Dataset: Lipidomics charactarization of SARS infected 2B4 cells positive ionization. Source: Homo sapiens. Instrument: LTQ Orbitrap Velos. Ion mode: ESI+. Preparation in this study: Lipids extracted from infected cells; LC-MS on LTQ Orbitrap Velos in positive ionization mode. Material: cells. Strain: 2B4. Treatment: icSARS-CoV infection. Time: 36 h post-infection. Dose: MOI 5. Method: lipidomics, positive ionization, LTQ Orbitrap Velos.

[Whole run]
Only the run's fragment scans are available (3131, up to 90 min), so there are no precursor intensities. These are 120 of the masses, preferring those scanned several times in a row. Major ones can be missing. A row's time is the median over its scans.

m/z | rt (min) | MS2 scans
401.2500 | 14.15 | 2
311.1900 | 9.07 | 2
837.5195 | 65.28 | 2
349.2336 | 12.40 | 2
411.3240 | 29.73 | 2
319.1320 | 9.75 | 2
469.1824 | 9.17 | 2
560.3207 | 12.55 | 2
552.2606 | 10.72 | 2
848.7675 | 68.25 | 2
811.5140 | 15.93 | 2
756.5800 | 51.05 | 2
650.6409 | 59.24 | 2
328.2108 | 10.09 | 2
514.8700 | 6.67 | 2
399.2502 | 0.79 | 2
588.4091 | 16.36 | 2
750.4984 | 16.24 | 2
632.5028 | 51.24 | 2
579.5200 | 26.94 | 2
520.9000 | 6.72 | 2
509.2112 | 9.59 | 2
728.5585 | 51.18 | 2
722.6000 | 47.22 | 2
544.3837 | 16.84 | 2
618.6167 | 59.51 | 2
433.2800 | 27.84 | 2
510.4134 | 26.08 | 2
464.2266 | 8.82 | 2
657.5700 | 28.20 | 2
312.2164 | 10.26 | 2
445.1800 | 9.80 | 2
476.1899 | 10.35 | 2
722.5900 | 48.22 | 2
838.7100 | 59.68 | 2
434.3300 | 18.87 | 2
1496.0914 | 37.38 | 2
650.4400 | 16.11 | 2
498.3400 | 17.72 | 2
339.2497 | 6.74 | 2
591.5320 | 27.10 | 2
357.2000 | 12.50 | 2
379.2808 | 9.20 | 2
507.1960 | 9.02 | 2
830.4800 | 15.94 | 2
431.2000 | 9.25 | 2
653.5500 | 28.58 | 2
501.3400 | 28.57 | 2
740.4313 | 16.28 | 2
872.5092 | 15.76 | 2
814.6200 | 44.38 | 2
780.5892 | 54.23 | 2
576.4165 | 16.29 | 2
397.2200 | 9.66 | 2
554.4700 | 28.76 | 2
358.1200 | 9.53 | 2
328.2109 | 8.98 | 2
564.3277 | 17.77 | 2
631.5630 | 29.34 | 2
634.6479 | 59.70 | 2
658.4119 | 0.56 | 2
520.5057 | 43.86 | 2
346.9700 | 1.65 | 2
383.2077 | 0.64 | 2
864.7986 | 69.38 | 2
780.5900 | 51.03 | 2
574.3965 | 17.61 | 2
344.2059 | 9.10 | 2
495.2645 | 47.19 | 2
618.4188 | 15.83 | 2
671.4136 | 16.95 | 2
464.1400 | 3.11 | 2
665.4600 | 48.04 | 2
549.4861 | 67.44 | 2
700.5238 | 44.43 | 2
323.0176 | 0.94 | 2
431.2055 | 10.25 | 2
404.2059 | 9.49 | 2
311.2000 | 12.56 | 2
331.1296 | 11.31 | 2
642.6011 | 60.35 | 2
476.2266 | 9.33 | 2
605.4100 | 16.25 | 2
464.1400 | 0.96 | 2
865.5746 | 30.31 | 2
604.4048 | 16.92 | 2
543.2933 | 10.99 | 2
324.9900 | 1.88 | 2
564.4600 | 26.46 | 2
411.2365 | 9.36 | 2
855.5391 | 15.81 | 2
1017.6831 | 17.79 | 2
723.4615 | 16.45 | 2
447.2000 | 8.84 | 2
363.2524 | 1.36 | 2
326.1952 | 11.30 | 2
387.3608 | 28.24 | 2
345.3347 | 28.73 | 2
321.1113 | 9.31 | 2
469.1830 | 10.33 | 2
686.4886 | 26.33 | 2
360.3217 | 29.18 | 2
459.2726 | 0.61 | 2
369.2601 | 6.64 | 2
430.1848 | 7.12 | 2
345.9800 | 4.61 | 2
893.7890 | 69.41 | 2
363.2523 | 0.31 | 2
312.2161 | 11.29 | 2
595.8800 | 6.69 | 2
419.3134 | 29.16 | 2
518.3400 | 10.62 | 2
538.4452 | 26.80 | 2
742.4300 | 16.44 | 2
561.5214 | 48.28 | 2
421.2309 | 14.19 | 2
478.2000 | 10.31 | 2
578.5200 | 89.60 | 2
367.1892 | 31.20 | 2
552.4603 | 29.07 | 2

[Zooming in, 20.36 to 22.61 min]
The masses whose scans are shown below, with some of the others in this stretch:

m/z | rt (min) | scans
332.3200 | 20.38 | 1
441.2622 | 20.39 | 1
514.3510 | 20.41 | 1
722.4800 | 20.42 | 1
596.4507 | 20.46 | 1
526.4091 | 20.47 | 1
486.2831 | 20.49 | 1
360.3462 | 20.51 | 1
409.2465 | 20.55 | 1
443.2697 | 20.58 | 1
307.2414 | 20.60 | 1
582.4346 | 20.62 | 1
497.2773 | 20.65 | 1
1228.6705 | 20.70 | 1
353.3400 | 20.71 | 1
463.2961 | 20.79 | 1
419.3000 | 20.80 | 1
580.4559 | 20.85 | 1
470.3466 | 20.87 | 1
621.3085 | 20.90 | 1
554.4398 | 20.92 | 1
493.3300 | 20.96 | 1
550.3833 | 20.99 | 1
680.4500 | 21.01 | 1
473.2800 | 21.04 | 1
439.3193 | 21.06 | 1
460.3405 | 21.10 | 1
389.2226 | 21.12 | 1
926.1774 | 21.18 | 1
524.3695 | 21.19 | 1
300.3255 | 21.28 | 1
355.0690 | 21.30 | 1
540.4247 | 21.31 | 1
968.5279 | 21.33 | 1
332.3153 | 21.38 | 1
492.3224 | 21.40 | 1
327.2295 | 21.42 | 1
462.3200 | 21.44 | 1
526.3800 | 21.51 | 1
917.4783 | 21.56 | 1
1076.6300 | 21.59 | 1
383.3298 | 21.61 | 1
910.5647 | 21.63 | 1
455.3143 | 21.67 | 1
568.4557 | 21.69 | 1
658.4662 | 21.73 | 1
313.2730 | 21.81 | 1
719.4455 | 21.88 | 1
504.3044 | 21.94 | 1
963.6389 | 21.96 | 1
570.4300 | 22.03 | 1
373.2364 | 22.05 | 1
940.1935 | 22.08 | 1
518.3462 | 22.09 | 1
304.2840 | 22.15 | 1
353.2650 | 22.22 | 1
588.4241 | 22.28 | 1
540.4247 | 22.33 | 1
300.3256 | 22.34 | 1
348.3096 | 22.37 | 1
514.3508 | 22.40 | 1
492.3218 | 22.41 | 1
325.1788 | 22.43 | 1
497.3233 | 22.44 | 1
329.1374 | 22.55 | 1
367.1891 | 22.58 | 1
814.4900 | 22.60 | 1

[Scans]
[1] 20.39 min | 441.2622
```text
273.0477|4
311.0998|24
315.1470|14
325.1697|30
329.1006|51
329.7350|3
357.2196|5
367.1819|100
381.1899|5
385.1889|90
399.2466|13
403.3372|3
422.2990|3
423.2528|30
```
The ion is C27H37O5+. This scan alone may not settle the call. Much of the strong signal is not assigned to this ion.

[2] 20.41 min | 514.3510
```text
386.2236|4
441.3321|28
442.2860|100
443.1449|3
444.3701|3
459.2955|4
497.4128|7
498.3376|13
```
Likely formula C31H44O5 ([M+NH4]+, ion C31H48NO5+). This scan alone may not settle the call.
Assigned peaks:
m/z 442.2860 C31H38O2+•

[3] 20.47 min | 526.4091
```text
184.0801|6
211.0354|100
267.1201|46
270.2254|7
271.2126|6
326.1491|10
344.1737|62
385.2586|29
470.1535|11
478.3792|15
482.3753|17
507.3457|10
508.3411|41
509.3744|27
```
Best ion formula, uncertain: C30H56NO6+. This scan alone may not settle the call.

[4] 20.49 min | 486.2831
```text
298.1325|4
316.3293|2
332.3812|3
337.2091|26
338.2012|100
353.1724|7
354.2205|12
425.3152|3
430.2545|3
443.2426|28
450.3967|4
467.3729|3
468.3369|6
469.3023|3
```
Best ion formula, uncertain: C28H40NO6+. This scan alone may not settle the call.
Assigned peaks:
m/z 338.2012 C26H26+•
m/z 353.1724 C22H25O4+
m/z 354.2205 C26H28N+
m/z 443.2426 C26H35O6+

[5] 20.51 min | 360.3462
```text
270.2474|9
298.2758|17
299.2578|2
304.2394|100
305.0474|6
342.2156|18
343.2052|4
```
Best ion formula, uncertain: C21H46NO3+. Much of the strong signal is not assigned to this ion.

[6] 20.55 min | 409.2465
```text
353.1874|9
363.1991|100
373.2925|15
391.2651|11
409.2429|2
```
Best ion formula, uncertain: C25H33N2O3+. Much of the strong signal is not assigned to this ion.

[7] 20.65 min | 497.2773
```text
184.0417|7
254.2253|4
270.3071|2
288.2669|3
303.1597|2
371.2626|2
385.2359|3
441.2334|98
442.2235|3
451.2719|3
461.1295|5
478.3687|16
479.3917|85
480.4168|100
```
The ion is C28H43NaO4P+. Another ion of the same compound would help confirm this. Much of the strong signal is not assigned to this ion.

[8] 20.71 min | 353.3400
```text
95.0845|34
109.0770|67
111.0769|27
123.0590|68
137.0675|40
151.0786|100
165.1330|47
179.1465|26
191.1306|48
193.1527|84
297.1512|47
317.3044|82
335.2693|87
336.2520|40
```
The ion is C23H45O2+. This scan alone may not settle the call. Much of the strong signal is not assigned to this ion.

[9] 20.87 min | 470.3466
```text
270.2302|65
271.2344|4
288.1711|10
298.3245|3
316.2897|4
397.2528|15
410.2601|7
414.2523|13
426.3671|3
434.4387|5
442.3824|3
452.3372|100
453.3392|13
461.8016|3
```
Mass differences fit H2O to 452.3372.

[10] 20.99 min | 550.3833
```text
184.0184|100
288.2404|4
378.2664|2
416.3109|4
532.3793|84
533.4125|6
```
Best ion formula, uncertain: C28H57NO7P+. This scan alone may not settle the call.

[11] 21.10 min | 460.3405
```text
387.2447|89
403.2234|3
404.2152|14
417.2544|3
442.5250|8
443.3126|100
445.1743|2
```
The ion is C28H46NO4+. This scan alone may not settle the call. Much of the strong signal is not assigned to this ion.

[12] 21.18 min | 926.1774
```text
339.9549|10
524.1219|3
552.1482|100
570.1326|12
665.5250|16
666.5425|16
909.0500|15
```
Best ion formula, uncertain: C28H47N7O20P3S+.
Candidates for C28H46N7O20P3S [M+H]+, with the chance of each:
CCC(O)(CC(=O)O)CC(=O)SCCNC(=O)CCNC(=O)C(O)C(C)(C)COP(=O)(O)OP(=O)(O)OCC1OC(n2cnc3c(N)ncnc32)C(O)C1OP(=O)(O)O: 0.14
not listed: 0.86

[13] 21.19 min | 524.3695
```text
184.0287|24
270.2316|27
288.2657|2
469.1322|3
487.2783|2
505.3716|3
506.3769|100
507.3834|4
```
Best ion formula, uncertain: C26H55NO7P+. This scan alone may not settle the call. Much of the strong signal is not assigned to this ion.

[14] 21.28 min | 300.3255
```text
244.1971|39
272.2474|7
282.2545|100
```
Best ion formula, uncertain: C19H42NO+. Much of the strong signal is not assigned to this ion.

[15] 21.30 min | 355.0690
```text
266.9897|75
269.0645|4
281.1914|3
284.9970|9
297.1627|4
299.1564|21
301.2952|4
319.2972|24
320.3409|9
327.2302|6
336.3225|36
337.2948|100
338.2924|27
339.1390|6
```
Likely siloxane background ion. This scan alone may not settle the call.

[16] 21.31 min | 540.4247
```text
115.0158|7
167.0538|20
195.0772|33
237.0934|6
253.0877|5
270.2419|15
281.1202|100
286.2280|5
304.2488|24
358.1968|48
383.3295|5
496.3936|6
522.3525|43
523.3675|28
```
Best ion formula, uncertain: C31H58NO6+.

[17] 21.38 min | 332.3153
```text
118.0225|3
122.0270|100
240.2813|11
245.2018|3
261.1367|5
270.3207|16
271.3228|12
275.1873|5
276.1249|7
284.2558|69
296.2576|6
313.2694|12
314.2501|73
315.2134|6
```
Best ion formula, uncertain: C19H42NO3+. This scan alone may not settle the call.

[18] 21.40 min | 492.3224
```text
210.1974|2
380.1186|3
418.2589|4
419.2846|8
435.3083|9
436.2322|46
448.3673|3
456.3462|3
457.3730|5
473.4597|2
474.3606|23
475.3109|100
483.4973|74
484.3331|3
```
Best ion formula, uncertain: C28H47NO4P+. Another ion of the same compound would help confirm this. Much of the strong signal is not assigned to this ion.

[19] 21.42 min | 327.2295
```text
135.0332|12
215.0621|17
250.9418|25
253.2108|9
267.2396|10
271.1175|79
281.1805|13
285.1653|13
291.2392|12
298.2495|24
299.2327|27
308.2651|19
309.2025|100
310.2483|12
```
Best ion formula, uncertain: C22H31O2+. This scan alone may not settle the call. Much of the strong signal is not assigned to this ion.

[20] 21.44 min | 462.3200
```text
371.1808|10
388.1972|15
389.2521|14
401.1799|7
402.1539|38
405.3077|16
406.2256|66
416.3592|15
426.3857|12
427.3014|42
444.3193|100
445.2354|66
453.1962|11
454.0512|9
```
The ion is C27H44NO5+. This scan alone may not settle the call. Much of the strong signal is not assigned to this ion.

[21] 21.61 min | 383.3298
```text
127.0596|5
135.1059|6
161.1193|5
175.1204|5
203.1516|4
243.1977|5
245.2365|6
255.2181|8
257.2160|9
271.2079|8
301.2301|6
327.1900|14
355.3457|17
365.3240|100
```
The ion is C27H43O+. This scan alone may not settle the call.

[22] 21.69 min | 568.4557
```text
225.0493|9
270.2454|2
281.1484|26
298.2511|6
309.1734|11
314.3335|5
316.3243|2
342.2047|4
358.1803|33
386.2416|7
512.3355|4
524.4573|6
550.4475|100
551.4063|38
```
Best ion formula, uncertain: C33H62NO6+.

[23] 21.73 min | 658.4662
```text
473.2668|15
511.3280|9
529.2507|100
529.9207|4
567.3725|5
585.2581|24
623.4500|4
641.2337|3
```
The ion is C39H64NO7+. This scan alone may not settle the call. Much of the strong signal is not assigned to this ion.

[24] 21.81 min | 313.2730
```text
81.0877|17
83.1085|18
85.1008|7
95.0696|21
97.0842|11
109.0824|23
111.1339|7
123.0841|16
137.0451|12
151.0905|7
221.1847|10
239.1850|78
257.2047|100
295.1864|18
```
The ion is C19H37O3+. This scan alone may not settle the call. Much of the strong signal is not assigned to this ion.

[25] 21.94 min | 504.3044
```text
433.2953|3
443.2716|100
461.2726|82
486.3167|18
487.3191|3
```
The ion is C23H48NNaO7P+. This scan alone may not settle the call. Much of the strong signal is not assigned to this ion.

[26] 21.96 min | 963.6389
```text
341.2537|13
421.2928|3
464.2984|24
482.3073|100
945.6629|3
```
The ion is C46H97N2O14P2+. This scan alone may not settle the call.
Assigned peaks:
m/z 464.2984 C26H42NO6+

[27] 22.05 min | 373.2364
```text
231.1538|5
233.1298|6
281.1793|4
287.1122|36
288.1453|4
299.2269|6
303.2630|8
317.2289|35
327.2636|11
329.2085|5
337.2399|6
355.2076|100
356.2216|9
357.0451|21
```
Best ion formula, uncertain: C23H33O4+. This scan alone may not settle the call. Much of the strong signal is not assigned to this ion.

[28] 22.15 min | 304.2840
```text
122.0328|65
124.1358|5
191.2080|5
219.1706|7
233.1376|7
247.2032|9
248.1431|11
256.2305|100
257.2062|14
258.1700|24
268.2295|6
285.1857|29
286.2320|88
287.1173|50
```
The ion is C17H38NO3+. This scan alone may not settle the call. Much of the strong signal is not assigned to this ion.

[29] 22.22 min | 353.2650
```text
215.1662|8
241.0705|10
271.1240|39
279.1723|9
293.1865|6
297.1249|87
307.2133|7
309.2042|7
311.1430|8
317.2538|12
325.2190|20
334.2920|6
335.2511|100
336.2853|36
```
The ion is C19H38NaO4+. Another ion of the same compound would help confirm this. Much of the strong signal is not assigned to this ion.

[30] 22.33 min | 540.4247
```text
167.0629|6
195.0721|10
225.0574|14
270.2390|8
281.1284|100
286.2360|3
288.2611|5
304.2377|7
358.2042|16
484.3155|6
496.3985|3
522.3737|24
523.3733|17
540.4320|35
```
Best ion formula, uncertain: C31H58NO6+. This scan alone may not settle the call.

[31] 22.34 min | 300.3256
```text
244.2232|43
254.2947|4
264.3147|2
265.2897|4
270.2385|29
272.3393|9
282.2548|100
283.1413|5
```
Best ion formula, uncertain: C19H42NO+. This scan alone may not settle the call. Much of the strong signal is not assigned to this ion.

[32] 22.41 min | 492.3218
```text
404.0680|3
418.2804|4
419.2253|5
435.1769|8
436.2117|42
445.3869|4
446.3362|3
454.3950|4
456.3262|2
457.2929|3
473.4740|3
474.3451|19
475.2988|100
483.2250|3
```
Best ion formula, uncertain: C28H47NO4P+. Another ion of the same compound would help confirm this.
Assigned peaks:
m/z 475.2988 C28H44O4P+

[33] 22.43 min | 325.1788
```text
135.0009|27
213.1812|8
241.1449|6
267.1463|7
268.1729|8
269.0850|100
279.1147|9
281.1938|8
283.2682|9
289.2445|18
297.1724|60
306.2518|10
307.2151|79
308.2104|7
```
Best ion formula, uncertain: C21H25O3+. This scan alone may not settle the call. Much of the strong signal is not assigned to this ion.

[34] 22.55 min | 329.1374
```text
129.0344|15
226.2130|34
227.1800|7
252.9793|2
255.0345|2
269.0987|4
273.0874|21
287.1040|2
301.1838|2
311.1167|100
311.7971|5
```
Best ion formula, uncertain: C19H21O5+. This scan alone may not settle the call. Much of the strong signal is not assigned to this ion.

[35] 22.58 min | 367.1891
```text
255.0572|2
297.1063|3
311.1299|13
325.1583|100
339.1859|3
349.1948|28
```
Best ion formula, uncertain: C23H27O4+. This scan alone may not settle the call. Much of the strong signal is not assigned to this ion.

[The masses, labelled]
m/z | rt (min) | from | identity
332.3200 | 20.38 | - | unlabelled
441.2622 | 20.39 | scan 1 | probably C27H37O5+ (the spectrum may be mixed)
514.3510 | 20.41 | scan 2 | probably C31H44O5 [M+NH4]+
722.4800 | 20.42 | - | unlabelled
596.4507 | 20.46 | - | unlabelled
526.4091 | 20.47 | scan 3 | tentatively C30H56NO6+
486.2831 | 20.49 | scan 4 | tentatively C28H40NO6+
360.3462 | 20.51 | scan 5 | tentatively C21H46NO3+ (the spectrum may be mixed)
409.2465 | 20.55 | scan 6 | tentatively C25H33N2O3+ (the spectrum may be mixed)
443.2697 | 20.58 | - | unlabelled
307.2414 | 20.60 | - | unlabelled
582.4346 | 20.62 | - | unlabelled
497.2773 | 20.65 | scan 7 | probably C28H43NaO4P+ (the spectrum may be mixed)
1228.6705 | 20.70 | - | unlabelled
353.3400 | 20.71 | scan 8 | probably C23H45O2+ (the spectrum may be mixed)
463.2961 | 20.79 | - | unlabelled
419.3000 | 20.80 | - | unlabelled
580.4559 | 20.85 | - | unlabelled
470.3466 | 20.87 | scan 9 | unlabelled
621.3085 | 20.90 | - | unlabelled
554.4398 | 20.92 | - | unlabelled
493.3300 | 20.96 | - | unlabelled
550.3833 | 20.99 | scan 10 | tentatively C28H57NO7P+
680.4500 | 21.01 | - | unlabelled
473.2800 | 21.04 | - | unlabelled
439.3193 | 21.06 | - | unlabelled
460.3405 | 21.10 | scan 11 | probably C28H46NO4+ (the spectrum may be mixed)
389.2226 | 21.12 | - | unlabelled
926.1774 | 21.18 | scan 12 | tentatively C28H47N7O20P3S+
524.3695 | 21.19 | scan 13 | tentatively C26H55NO7P+ (the spectrum may be mixed)
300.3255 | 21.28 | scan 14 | tentatively C19H42NO+ (the spectrum may be mixed)
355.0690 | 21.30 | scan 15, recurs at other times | probably a siloxane background ion (perhaps background, or a peak's tail)
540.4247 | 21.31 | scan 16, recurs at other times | tentatively C31H58NO6+ (perhaps background, or a peak's tail)
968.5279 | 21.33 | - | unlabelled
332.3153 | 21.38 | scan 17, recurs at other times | tentatively C19H42NO3+ (perhaps background, or a peak's tail)
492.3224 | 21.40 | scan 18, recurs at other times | tentatively C28H47NO4P+ (the spectrum may be mixed) (perhaps background, or a peak's tail)
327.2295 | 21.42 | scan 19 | tentatively C22H31O2+ (the spectrum may be mixed)
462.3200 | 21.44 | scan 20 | probably C27H44NO5+ (the spectrum may be mixed)
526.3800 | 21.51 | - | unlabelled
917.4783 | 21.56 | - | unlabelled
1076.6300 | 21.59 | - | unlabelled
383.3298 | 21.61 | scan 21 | probably C27H43O+
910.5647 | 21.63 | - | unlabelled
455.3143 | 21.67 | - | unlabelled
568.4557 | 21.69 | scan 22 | tentatively C33H62NO6+
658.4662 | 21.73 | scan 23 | probably C39H64NO7+ (the spectrum may be mixed)
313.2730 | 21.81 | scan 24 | probably C19H37O3+ (the spectrum may be mixed)
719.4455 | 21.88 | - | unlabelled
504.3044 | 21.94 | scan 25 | probably C23H48NNaO7P+ (the spectrum may be mixed)
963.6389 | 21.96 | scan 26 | probably C46H97N2O14P2+
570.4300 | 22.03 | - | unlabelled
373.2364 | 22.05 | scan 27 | tentatively C23H33O4+ (the spectrum may be mixed)
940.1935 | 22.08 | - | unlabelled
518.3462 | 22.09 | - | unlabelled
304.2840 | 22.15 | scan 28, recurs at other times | probably C17H38NO3+ (the spectrum may be mixed) (perhaps background, or a peak's tail)
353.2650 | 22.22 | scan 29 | probably C19H38NaO4+ (the spectrum may be mixed)
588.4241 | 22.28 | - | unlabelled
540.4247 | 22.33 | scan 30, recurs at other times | tentatively C31H58NO6+ (perhaps background, or a peak's tail)
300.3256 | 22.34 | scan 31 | tentatively C19H42NO+ (the spectrum may be mixed)
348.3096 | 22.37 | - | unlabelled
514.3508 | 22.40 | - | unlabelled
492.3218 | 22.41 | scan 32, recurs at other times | tentatively C28H47NO4P+ (perhaps background, or a peak's tail)
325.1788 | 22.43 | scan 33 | tentatively C21H25O3+ (the spectrum may be mixed)
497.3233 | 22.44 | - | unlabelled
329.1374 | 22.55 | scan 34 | tentatively C19H21O5+ (the spectrum may be mixed)
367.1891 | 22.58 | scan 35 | tentatively C23H27O4+ (the spectrum may be mixed)
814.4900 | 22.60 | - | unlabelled